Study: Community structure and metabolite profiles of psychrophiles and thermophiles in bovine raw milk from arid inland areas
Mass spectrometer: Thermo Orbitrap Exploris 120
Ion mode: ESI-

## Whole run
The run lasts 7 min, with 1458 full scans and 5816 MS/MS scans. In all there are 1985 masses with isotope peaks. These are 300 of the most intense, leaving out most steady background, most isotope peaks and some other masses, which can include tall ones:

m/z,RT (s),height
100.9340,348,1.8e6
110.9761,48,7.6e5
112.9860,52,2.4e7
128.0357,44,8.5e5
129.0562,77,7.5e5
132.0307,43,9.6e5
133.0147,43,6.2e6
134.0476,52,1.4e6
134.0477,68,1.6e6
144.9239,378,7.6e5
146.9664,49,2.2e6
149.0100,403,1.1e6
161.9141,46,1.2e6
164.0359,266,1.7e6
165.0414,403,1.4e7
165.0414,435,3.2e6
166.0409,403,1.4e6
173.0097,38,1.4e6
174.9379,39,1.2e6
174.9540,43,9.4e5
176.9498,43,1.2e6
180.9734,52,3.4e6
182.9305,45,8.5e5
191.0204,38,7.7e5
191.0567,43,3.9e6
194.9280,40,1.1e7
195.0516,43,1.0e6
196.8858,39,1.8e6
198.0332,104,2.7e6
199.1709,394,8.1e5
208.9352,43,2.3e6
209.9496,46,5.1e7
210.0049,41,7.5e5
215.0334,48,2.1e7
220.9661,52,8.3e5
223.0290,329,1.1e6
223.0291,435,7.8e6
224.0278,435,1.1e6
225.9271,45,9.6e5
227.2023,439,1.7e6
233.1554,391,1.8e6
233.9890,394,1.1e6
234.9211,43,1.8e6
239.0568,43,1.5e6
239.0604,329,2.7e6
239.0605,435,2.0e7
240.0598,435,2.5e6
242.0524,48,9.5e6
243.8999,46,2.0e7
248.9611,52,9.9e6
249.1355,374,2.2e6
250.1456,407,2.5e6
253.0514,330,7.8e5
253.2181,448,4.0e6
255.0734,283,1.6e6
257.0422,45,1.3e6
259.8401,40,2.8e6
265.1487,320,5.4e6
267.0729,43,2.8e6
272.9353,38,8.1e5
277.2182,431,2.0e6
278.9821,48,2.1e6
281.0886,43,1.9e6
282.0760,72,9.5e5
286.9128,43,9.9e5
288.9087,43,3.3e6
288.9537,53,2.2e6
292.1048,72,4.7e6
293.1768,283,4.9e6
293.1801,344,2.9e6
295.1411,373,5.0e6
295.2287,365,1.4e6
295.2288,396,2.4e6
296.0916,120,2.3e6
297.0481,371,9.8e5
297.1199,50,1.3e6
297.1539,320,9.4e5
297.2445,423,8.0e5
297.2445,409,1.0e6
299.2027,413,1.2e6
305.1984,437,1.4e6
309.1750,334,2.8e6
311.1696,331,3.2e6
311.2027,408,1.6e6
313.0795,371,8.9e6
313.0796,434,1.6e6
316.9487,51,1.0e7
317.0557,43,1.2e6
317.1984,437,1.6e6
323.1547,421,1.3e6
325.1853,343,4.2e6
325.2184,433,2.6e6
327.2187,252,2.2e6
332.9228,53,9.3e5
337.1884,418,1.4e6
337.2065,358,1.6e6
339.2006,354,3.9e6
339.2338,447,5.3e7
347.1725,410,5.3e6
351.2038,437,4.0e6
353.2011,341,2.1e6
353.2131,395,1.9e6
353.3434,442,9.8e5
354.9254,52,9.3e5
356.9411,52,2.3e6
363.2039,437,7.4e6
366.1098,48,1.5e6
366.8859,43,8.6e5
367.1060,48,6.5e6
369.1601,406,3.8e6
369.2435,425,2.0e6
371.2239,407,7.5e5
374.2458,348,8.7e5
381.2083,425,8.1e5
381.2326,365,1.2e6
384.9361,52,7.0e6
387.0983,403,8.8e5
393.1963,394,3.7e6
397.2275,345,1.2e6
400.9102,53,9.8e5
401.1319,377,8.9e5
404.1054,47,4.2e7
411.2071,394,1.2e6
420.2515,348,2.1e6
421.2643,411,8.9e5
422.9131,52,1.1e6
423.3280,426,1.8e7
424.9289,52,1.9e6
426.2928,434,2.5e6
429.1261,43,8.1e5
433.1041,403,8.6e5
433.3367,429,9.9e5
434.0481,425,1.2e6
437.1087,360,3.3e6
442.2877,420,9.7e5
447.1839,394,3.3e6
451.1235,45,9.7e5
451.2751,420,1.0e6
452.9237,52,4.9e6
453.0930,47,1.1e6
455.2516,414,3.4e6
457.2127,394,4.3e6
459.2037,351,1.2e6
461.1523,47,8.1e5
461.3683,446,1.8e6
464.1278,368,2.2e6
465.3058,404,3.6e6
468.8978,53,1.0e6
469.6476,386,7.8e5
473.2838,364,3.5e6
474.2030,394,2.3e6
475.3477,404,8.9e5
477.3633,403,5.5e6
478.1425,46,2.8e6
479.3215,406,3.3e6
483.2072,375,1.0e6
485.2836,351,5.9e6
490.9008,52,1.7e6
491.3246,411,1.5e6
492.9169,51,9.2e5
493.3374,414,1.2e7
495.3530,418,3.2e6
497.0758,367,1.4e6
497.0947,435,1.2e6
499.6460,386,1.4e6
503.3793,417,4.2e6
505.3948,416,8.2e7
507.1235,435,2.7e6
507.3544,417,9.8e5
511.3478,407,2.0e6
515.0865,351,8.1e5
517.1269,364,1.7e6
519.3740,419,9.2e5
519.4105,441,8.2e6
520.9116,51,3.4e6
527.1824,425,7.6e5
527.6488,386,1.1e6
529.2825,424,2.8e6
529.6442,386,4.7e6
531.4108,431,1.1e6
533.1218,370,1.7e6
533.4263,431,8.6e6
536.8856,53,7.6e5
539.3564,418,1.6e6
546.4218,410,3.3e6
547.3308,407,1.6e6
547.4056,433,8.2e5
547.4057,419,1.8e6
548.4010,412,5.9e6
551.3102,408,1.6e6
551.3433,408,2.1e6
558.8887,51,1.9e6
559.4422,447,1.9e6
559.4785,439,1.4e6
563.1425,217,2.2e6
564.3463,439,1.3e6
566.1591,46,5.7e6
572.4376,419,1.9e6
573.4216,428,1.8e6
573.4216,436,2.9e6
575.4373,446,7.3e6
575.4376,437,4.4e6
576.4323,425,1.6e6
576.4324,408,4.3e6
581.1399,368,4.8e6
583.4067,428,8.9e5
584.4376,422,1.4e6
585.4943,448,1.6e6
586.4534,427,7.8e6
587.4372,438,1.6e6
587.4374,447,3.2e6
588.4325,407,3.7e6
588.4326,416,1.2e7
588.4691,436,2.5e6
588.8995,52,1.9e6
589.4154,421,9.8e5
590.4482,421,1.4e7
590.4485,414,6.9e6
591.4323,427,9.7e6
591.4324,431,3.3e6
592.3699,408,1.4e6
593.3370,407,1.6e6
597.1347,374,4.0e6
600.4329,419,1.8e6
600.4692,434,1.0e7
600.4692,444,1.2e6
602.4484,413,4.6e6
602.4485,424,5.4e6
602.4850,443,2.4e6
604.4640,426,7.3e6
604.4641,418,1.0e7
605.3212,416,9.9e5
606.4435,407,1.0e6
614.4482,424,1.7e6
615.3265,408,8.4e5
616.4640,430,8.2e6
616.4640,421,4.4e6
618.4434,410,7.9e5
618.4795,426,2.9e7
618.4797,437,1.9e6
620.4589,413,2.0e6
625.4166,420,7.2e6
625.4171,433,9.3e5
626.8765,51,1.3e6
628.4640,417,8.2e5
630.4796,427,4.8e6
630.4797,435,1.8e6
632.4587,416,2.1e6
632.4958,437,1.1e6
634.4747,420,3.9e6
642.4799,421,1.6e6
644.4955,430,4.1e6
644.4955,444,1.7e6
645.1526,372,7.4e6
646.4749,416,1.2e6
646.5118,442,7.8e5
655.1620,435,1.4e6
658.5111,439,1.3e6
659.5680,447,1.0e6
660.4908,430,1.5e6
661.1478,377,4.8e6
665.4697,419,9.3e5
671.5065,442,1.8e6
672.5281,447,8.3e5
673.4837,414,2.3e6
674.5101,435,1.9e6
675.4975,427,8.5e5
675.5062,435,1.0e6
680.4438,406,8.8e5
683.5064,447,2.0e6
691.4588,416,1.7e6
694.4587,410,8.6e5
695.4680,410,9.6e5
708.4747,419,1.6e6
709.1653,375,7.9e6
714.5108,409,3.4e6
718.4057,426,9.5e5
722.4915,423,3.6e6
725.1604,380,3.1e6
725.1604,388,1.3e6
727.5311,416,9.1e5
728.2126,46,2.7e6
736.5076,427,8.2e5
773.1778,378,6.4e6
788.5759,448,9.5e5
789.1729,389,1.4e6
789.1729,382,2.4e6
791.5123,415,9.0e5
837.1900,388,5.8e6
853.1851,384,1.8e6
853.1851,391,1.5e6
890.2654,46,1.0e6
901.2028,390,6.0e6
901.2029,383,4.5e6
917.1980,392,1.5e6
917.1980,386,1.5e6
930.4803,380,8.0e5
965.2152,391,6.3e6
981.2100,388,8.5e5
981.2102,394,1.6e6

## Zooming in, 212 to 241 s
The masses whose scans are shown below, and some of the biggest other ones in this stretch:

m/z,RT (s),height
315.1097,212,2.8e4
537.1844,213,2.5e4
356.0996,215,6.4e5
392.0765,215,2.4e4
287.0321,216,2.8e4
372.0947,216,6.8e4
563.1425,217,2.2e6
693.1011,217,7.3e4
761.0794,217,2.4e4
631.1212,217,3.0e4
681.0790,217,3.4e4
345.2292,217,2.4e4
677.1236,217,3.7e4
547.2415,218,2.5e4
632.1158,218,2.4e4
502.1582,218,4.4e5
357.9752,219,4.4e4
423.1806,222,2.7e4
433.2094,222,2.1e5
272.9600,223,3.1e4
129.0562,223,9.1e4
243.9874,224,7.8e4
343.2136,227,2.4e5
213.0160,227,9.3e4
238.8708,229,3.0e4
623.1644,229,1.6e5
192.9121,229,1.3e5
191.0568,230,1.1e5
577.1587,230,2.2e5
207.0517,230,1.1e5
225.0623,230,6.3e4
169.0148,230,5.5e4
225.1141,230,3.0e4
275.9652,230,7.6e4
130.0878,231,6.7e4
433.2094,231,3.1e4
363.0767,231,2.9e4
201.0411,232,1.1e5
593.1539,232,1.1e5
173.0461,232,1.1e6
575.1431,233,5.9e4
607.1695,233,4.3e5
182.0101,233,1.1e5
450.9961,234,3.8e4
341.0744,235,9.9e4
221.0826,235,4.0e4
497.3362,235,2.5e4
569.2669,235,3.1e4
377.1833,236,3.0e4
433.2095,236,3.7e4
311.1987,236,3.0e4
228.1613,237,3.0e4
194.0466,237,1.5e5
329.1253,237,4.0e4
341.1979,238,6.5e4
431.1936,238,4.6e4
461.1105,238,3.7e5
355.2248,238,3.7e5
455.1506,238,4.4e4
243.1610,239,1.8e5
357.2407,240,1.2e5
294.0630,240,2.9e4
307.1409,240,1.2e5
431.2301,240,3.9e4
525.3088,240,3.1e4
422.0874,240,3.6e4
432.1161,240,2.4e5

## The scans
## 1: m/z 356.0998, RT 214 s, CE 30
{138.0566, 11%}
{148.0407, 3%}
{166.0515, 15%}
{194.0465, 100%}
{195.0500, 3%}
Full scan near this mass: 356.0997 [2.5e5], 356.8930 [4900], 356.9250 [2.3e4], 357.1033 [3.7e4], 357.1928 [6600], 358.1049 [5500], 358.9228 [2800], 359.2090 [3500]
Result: [M-H]- of HMBOA + O-Hex (C15H19NO9); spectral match. COc1ccc2c(c1)OC(OC1OC(CO)C(O)C(O)C1O)C(=O)N2 No standard was run, so an isomer is possible.
Peaks:
  194.0465: C9H8NO4-
  166.0515: C8H8NO3-
  148.0407: C8H6NO2-
  138.0566: C7H8NO2-

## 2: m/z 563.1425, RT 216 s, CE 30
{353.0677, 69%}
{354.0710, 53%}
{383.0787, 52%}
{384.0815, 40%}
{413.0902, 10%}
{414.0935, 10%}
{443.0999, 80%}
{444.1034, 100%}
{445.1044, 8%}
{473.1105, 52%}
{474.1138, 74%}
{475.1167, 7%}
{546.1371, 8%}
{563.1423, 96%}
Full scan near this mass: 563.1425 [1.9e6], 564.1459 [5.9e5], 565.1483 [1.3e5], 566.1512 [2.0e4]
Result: Level 2: Isoschaftoside | C26H28O14 | [M-H]- | O=c1cc(-c2ccc(O)cc2)oc2c(C3OC(CO)C(O)C(O)C3O)c(O)c(C3OCC(O)C(O)C3O)c(O)c12.
Peaks:
  563.1423: C26H27O14- (precursor)
  473.1105: C23H21O11- (C3H6O3 lost)
  443.0999: C22H19O10-
  413.0902: C21H17O9-
  383.0787: C20H15O8-
  353.0677: C19H13O7-

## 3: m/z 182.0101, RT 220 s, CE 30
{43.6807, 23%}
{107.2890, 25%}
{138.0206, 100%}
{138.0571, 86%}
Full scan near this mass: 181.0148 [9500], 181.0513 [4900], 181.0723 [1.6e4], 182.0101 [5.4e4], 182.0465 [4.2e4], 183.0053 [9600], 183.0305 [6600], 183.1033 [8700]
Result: Ion C7H4NO5-, likely [M-H]- of C7H5NO5; structure open. Some main peaks are unassigned, so the spectrum may be mixed.

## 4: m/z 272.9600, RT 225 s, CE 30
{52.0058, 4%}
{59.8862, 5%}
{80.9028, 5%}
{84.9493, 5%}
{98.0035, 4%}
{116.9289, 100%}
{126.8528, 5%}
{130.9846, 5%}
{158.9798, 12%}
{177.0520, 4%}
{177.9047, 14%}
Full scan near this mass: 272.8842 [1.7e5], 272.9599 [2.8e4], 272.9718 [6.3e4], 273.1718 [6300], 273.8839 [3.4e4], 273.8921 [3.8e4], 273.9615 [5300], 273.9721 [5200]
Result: Reads as inorganic or metal-containing ion. Estimated probability 0.80. The spectrum may be mixed.

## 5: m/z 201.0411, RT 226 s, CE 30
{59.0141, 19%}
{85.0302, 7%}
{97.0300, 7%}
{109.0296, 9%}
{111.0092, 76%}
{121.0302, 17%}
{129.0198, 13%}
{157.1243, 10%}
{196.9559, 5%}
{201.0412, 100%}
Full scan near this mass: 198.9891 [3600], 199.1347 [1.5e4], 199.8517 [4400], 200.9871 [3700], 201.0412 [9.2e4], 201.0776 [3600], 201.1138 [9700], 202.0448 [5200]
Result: The ion is C8H9O6-. Estimated probability 1.00.
Peaks:
  201.0412: C8H9O6- (precursor)
  129.0198: C5H5O4- (C3H4O2 lost)
  121.0302: C7H5O2- (CH4O4 lost)
  111.0092: C5H3O3- (C3H6O3 lost)
  109.0296: C6H5O2- (C2H4O4 lost)
  97.0300: C5H5O2-
  85.0302: C4H5O2-
  59.0141: C2H3O2-

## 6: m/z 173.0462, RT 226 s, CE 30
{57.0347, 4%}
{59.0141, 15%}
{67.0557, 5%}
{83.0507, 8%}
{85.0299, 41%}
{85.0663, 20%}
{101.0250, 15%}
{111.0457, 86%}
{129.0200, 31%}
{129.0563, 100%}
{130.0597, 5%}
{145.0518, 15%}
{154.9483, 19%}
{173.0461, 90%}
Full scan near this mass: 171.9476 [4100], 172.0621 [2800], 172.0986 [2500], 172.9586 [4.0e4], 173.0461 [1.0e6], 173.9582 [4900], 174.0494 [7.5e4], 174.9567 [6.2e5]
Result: The ion is C7H9O5-. Estimated probability 1.00.
Peaks:
  173.0461: C7H9O5- (precursor)
  145.0518: C6H9O4- (CO lost)
  129.0563: C6H9O3- (CO2 lost)
  129.0200: C5H5O4- (C2H4O lost)
  111.0457: C6H7O2- (CH2O3 lost)
  101.0250: C4H5O3- (C3H4O2 lost)
  85.0663: C5H9O- (C2O4 lost)
  85.0299: C4H5O2- (C3H4O3 lost)
  83.0507: C5H7O- (C2H2O4 lost)
  67.0557: C5H7-
  59.0141: C2H3O2-
  57.0347: C3H5O-

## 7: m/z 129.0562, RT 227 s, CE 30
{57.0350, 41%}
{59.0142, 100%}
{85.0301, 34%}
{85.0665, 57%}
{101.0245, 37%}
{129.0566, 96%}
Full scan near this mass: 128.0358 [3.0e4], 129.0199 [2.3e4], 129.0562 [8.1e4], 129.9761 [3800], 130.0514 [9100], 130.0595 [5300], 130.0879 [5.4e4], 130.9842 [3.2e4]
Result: The ion is C6H9O3-. Estimated probability 1.00.
Peaks:
  129.0566: C6H9O3- (precursor)
  101.0245: C4H5O3- (C2H4 lost)
  85.0665: C5H9O- (CO2 lost)
  85.0301: C4H5O2- (C2H4O lost)
  59.0142: C2H3O2- (C4H6O lost)
  57.0350: C3H5O- (C3H4O2 lost)

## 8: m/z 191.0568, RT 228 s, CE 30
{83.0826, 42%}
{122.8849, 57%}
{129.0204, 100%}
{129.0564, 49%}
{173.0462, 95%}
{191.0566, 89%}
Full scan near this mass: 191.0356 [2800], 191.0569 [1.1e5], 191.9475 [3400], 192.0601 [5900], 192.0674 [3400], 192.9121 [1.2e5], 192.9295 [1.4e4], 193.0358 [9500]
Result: The ion is C7H11O6-. Estimated probability 0.98.
Peaks:
  191.0566: C7H11O6- (precursor)
  173.0462: C7H9O5- (H2O lost)
  129.0564: C6H9O3- (CH2O3 lost)
  129.0204: C5H5O4- (C2H6O2 lost)

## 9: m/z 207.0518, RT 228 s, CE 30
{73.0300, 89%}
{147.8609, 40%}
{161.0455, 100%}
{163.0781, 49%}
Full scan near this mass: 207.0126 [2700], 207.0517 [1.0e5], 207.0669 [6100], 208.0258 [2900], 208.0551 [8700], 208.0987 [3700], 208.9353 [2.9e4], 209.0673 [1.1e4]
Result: The ion is C7H11O7-. Estimated probability 1.00.
Peaks:
  161.0455: C6H9O5- (CH2O2 lost)
  73.0300: C3H5O2-

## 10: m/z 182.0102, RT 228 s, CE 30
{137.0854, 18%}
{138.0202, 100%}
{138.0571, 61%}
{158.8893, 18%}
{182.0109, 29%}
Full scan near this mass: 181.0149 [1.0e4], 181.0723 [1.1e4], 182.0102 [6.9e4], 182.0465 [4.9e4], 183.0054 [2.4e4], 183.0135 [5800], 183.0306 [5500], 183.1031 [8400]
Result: Ion C7H4NO5-, likely [M-H]- of C7H5NO5; structure open. Estimated probability 0.97.
Ranked candidates for C7H5NO5 [M-H]-:
  34% 4-hydroxy-3-nitrobenzoic acid, O=C(O)c1ccc(O)c([N+](=O)[O-])c1
  11% 5-Nitrosalicylic acid, O=C(O)c1cc([N+](=O)[O-])ccc1O
  3% 1-(2,5-dioxopyrrol-1-yl)ethenyl hydrogen carbonate, C=C(OC(=O)O)N1C(=O)C=CC1=O
  3% 2-hydroxy-3-nitrobenzoic acid, O=C(O)c1cccc([N+](=O)[O-])c1O
  49% not listed
Peaks:
  182.0109: C7H4NO5- (precursor)
  138.0202: C6H4NO3- (CO2 lost)

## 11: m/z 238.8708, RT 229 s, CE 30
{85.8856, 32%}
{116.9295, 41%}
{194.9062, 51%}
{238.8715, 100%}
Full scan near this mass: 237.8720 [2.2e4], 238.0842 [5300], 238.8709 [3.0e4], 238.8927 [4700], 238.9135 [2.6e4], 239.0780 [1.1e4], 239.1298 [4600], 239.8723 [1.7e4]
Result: Reads as inorganic or metal-containing ion. This scan alone may not settle the call. Estimated probability 0.78. The spectrum may be mixed.

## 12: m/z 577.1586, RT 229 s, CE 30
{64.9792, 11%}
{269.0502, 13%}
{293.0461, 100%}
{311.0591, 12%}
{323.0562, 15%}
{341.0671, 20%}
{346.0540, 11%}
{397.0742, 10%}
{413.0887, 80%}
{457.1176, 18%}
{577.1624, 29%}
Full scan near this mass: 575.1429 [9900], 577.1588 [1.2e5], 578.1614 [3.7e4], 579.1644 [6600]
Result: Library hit: Vitexin-2''-O-rhamnoside; C27H30O14; [M-H]-; CC1OC(OC2C(c3c(O)cc(O)c4c(=O)cc(-c5ccc(O)cc5)oc34)OC(CO)C(O)C2O)C(O)C(O)C1O. The spectrum does not separate it from CC1OC(Oc2ccccc2-c2cc(=O)c3c(O)cc(O)c(C4OC(CO)C(O)C(O)C4O)c3o2)C(O)C(O)C1O. (Phenylpropanoids and polyketides > Flavonoids).
Peaks:
  577.1624: C27H29O14- (precursor)
  457.1176: C23H21O10-
  413.0887: C21H17O9-
  341.0671: C18H13O7-
  323.0562: C18H11O6-
  293.0461: C17H9O5-

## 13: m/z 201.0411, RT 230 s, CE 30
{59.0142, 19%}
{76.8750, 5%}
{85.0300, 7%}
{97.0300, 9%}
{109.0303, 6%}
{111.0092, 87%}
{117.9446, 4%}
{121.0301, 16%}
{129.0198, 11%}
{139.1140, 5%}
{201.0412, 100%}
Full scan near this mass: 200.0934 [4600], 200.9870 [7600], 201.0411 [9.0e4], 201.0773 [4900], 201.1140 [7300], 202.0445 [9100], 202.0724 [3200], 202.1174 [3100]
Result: The ion is C8H9O6-. Estimated probability 1.00.
Peaks:
  201.0412: C8H9O6- (precursor)
  129.0198: C5H5O4- (C3H4O2 lost)
  121.0301: C7H5O2- (CH4O4 lost)
  111.0092: C5H3O3- (C3H6O3 lost)
  109.0303: C6H5O2- (C2H4O4 lost)
  97.0300: C5H5O2-
  85.0300: C4H5O2-
  59.0142: C2H3O2-

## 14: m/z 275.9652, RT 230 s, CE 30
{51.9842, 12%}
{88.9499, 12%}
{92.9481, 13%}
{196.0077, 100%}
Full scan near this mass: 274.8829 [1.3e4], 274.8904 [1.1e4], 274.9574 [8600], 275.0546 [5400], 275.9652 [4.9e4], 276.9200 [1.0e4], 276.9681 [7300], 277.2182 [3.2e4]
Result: Ion C8H6NO6S2-, likely [M-H]- of C8H7NO6S2; structure open. Estimated probability 0.77.
Peaks:
  196.0077: C8H6NO3S- (SO3 lost)
  92.9481: CHOS2-

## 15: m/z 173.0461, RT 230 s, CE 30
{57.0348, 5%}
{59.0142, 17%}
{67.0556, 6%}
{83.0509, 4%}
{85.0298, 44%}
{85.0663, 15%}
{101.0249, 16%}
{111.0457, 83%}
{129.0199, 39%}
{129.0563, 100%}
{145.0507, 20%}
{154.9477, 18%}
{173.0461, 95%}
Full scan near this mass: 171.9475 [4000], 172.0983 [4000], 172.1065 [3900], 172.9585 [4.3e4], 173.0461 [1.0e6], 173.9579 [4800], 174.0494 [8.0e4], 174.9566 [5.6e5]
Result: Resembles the [M-H]- spectrum of 3-Hydroxyglutaric acid (O=C(O)CC(O)CC(=O)O, m/z 147.0299); the precursor differs by +C2H2. That gives C7H10O5 ([M-H]-). Treat the relationship as a lead only.
Peaks:
  173.0461: C7H9O5- (precursor)
  129.0563: C6H9O3- (CO2 lost)
  129.0199: C5H5O4- (C2H4O lost)
  111.0457: C6H7O2- (CH2O3 lost)
  101.0249: C4H5O3- (C3H4O2 lost)
  85.0298: C4H5O2- (C3H4O3 lost)
  83.0509: C5H7O- (C2H2O4 lost)
  67.0556: C5H7-
  59.0142: C2H3O2-
  57.0348: C3H5O-

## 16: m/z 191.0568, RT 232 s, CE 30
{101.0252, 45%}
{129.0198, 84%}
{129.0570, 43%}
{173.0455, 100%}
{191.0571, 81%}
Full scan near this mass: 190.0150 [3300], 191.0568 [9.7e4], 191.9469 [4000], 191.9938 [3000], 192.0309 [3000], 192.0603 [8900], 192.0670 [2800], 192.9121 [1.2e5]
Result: The ion is C7H11O6-. Estimated probability 1.00.
Peaks:
  191.0571: C7H11O6- (precursor)
  173.0455: C7H9O5- (H2O lost)
  129.0570: C6H9O3- (CH2O3 lost)
  129.0198: C5H5O4- (C2H6O2 lost)
  101.0252: C4H5O3- (C3H6O3 lost)

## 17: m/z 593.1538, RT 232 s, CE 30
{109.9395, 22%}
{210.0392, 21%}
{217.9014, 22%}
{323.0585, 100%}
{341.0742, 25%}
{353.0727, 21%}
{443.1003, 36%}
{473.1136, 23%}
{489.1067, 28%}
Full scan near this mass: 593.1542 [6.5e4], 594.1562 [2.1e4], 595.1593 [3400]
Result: Ion C27H29O15-, likely [M-H]- of C27H30O15; structure open. Estimated probability 1.00.
Peaks:
  489.1067: C23H21O12-
  443.1003: C22H19O10-
  353.0727: C12H17O12-
  341.0742: C11H17O12-
  323.0585: C18H11O6-

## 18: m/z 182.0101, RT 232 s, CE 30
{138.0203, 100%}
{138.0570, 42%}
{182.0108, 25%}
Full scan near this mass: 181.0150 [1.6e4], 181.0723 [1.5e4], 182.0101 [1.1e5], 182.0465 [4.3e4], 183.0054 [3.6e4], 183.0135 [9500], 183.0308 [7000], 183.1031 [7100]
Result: Ion C7H4NO5-, likely [M-H]- of C7H5NO5; structure open. Estimated probability 0.97.
Ranked candidates for C7H5NO5 [M-H]-:
  16% 4-hydroxy-3-nitrobenzoic acid, O=C(O)c1ccc(O)c([N+](=O)[O-])c1
  9% 5-Nitrosalicylic acid, O=C(O)c1cc([N+](=O)[O-])ccc1O
  75% not listed
Peaks:
  182.0108: C7H4NO5- (precursor)
  138.0203: C6H4NO3- (CO2 lost)

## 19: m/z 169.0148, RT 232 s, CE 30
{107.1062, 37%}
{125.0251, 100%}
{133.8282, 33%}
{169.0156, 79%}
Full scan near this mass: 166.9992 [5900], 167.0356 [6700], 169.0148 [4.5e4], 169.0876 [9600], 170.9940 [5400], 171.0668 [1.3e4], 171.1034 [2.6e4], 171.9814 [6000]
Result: Ion C7H5O5-, likely [M-H]- of C7H6O5; structure open. Estimated probability 0.93.
Peaks:
  169.0156: C7H5O5- (precursor)
  125.0251: C6H5O3- (CO2 lost)

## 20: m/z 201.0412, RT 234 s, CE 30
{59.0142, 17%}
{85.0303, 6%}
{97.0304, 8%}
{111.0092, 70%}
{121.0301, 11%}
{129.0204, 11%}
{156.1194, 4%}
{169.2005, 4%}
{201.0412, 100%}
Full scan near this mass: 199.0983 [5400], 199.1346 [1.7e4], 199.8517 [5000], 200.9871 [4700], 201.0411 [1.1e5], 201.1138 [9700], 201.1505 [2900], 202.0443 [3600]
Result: The ion is C8H9O6-. Estimated probability 1.00.
Peaks:
  201.0412: C8H9O6- (precursor)
  129.0204: C5H5O4- (C3H4O2 lost)
  121.0301: C7H5O2- (CH4O4 lost)
  111.0092: C5H3O3- (C3H6O3 lost)
  97.0304: C5H5O2-
  85.0303: C4H5O2-
  59.0142: C2H3O2-

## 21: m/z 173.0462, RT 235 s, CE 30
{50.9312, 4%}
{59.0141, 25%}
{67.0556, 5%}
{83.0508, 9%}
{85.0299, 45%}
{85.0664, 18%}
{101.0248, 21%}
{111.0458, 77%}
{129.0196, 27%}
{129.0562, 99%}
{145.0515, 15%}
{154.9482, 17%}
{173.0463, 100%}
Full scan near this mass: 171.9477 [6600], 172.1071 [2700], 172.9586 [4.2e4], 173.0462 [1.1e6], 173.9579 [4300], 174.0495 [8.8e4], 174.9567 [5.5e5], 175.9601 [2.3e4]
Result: The ion is C7H9O5-. Estimated probability 1.00.
Peaks:
  173.0463: C7H9O5- (precursor)
  145.0515: C6H9O4- (CO lost)
  129.0562: C6H9O3- (CO2 lost)
  129.0196: C5H5O4- (C2H4O lost)
  111.0458: C6H7O2- (CH2O3 lost)
  101.0248: C4H5O3- (C3H4O2 lost)
  85.0664: C5H9O- (C2O4 lost)
  85.0299: C4H5O2- (C3H4O3 lost)
  83.0508: C5H7O- (C2H2O4 lost)
  67.0556: C5H7-
  59.0141: C2H3O2-

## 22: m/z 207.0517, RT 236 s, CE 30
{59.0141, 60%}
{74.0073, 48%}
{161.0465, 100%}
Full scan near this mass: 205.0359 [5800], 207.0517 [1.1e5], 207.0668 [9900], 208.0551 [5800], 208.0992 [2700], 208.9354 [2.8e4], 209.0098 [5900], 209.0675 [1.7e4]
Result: The ion is C7H11O7-. Estimated probability 1.00.
Peaks:
  161.0465: C6H9O5- (CH2O2 lost)
  59.0141: C2H3O2-

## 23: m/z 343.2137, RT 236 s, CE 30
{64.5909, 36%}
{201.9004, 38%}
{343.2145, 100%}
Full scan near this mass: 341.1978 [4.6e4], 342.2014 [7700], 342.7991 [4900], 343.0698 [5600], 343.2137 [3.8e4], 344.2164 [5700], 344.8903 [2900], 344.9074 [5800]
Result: The ion is C18H31O6-. This scan alone may not settle the call.

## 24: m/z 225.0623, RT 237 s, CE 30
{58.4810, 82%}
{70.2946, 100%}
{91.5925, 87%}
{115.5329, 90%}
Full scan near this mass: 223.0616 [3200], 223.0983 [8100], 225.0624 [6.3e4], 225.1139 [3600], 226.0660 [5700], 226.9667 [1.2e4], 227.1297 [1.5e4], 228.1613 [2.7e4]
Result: The ion is C7H13O8-. This scan alone may not settle the call. Some main peaks are unassigned, so the spectrum may be mixed.

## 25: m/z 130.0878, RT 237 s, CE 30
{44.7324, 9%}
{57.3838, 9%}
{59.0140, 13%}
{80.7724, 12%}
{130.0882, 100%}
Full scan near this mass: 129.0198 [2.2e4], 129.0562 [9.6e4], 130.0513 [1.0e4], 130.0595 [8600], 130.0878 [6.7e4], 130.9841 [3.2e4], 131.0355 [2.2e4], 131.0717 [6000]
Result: The ion is C6H12NO2-. This scan alone may not settle the call.

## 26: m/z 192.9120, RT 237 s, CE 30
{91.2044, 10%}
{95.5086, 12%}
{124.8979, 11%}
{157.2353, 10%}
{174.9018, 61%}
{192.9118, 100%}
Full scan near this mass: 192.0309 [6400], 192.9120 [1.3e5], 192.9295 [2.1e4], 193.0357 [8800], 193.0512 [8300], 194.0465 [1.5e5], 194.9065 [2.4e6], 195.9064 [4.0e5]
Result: Reads as inorganic or metal-containing ion. This scan alone may not settle the call. Estimated probability 0.78.

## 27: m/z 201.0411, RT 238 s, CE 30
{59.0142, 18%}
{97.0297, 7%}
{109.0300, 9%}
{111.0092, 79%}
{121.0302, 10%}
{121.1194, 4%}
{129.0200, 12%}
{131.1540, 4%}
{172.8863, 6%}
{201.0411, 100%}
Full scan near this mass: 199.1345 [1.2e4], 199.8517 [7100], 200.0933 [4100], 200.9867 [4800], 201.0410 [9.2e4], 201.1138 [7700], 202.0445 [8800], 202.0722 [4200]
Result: The ion is C8H9O6-. Estimated probability 1.00.
Peaks:
  201.0411: C8H9O6- (precursor)
  129.0200: C5H5O4- (C3H4O2 lost)
  121.0302: C7H5O2- (CH4O4 lost)
  111.0092: C5H3O3- (C3H6O3 lost)
  109.0300: C6H5O2- (C2H4O4 lost)
  97.0297: C5H5O2-
  59.0142: C2H3O2-

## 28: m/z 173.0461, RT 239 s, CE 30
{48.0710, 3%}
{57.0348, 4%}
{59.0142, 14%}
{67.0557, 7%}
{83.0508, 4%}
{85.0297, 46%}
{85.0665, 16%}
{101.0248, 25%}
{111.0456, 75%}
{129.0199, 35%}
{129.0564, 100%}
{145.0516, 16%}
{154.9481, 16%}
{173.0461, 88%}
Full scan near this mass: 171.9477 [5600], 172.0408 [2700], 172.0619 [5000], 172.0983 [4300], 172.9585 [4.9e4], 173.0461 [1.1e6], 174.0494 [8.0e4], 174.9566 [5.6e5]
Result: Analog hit: 3-Hydroxyglutaric acid | O=C(O)CC(O)CC(=O)O | [M-H]- | delta +26.0157 | +C2H2. That gives C7H10O5 ([M-H]-). The link is tentative.
Peaks:
  173.0461: C7H9O5- (precursor)
  129.0564: C6H9O3- (CO2 lost)
  129.0199: C5H5O4- (C2H4O lost)
  111.0456: C6H7O2- (CH2O3 lost)
  101.0248: C4H5O3- (C3H4O2 lost)
  85.0665: C5H9O- (C2O4 lost)
  85.0297: C4H5O2- (C3H4O3 lost)
  83.0508: C5H7O- (C2H2O4 lost)
  67.0557: C5H7-
  59.0142: C2H3O2-
  57.0348: C3H5O-

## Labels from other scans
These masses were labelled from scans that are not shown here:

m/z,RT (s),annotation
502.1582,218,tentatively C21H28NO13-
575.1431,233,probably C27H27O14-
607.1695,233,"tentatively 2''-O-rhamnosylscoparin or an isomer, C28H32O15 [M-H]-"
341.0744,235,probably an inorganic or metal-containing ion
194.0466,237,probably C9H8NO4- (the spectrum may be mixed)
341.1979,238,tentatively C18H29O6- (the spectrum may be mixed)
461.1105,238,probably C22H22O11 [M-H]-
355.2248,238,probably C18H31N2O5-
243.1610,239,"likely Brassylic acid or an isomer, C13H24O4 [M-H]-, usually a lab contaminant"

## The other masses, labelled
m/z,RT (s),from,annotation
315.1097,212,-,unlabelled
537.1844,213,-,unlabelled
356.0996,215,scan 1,"putatively HMBOA + O-Hex or an isomer, C15H19NO9 [M-H]-"
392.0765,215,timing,probably [M+Cl]- of the molecule that gives 356.0996 (putatively HMBOA + O-Hex or an isomer)
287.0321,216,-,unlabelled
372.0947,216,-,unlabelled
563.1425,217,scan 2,"putatively Isoschaftoside, C26H28O14 [M-H]-"
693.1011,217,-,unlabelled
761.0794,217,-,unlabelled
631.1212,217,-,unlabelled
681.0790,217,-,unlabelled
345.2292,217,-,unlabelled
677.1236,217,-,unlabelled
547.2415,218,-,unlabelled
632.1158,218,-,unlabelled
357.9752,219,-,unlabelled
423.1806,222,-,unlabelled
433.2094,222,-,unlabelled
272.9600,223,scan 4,probably an inorganic or metal-containing ion
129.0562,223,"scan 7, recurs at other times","C6H9O3- (perhaps background, or a peak's tail)"
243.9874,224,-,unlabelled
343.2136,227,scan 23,probably C18H31O6-
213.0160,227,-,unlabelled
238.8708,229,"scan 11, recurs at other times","probably an inorganic or metal-containing ion (perhaps background, or a peak's tail)"
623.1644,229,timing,probably [M+HCOO]- of the molecule that gives 577.1587 (putatively Vitexin-2''-O-rhamnoside or an isomer)
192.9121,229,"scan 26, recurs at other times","probably an inorganic or metal-containing ion (perhaps background, or a peak's tail)"
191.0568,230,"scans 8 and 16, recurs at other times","C7H11O6- (perhaps background, or a peak's tail)"
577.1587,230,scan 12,"putatively Vitexin-2''-O-rhamnoside or an isomer, C27H30O14 [M-H]-"
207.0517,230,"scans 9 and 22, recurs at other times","C7H11O7- (perhaps background, or a peak's tail)"
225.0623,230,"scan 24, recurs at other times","probably C7H13O8- (the spectrum may be mixed) (perhaps background, or a peak's tail)"
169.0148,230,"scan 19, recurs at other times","probably C7H6O5 [M-H]- (perhaps background, or a peak's tail)"
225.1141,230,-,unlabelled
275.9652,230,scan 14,probably C8H7NO6S2 [M-H]-
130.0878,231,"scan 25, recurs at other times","probably C6H12NO2- (perhaps background, or a peak's tail)"
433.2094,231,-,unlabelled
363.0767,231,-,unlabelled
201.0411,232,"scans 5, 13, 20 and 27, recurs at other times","C8H9O6- (perhaps background, or a peak's tail)"
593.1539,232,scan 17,probably C27H30O15 [M-H]-
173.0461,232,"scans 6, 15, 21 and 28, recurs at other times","probably C7H10O5 [M-H]- (perhaps background, or a peak's tail)"
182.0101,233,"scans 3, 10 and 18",probably C7H5NO5 [M-H]- (the spectrum may be mixed)
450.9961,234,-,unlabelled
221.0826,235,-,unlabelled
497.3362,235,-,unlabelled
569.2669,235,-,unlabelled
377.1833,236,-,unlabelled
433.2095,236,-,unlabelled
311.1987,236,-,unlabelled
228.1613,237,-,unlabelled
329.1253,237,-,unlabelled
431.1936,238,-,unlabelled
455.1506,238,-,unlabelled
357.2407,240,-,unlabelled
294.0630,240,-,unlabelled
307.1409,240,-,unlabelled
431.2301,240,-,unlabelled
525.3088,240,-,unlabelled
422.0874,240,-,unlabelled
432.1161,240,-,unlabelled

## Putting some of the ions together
- At 215 s, 2 masses probably come from one molecule, putatively HMBOA + O-Hex or an isomer (C15H19NO9): 356.0996 [M-H]- and 392.0765 [M+Cl]-.
- At 230 s, 2 masses probably come from one molecule, putatively Vitexin-2''-O-rhamnoside or an isomer (C27H30O14): 577.1587 [M-H]- and 623.1644 [M+HCOO]-.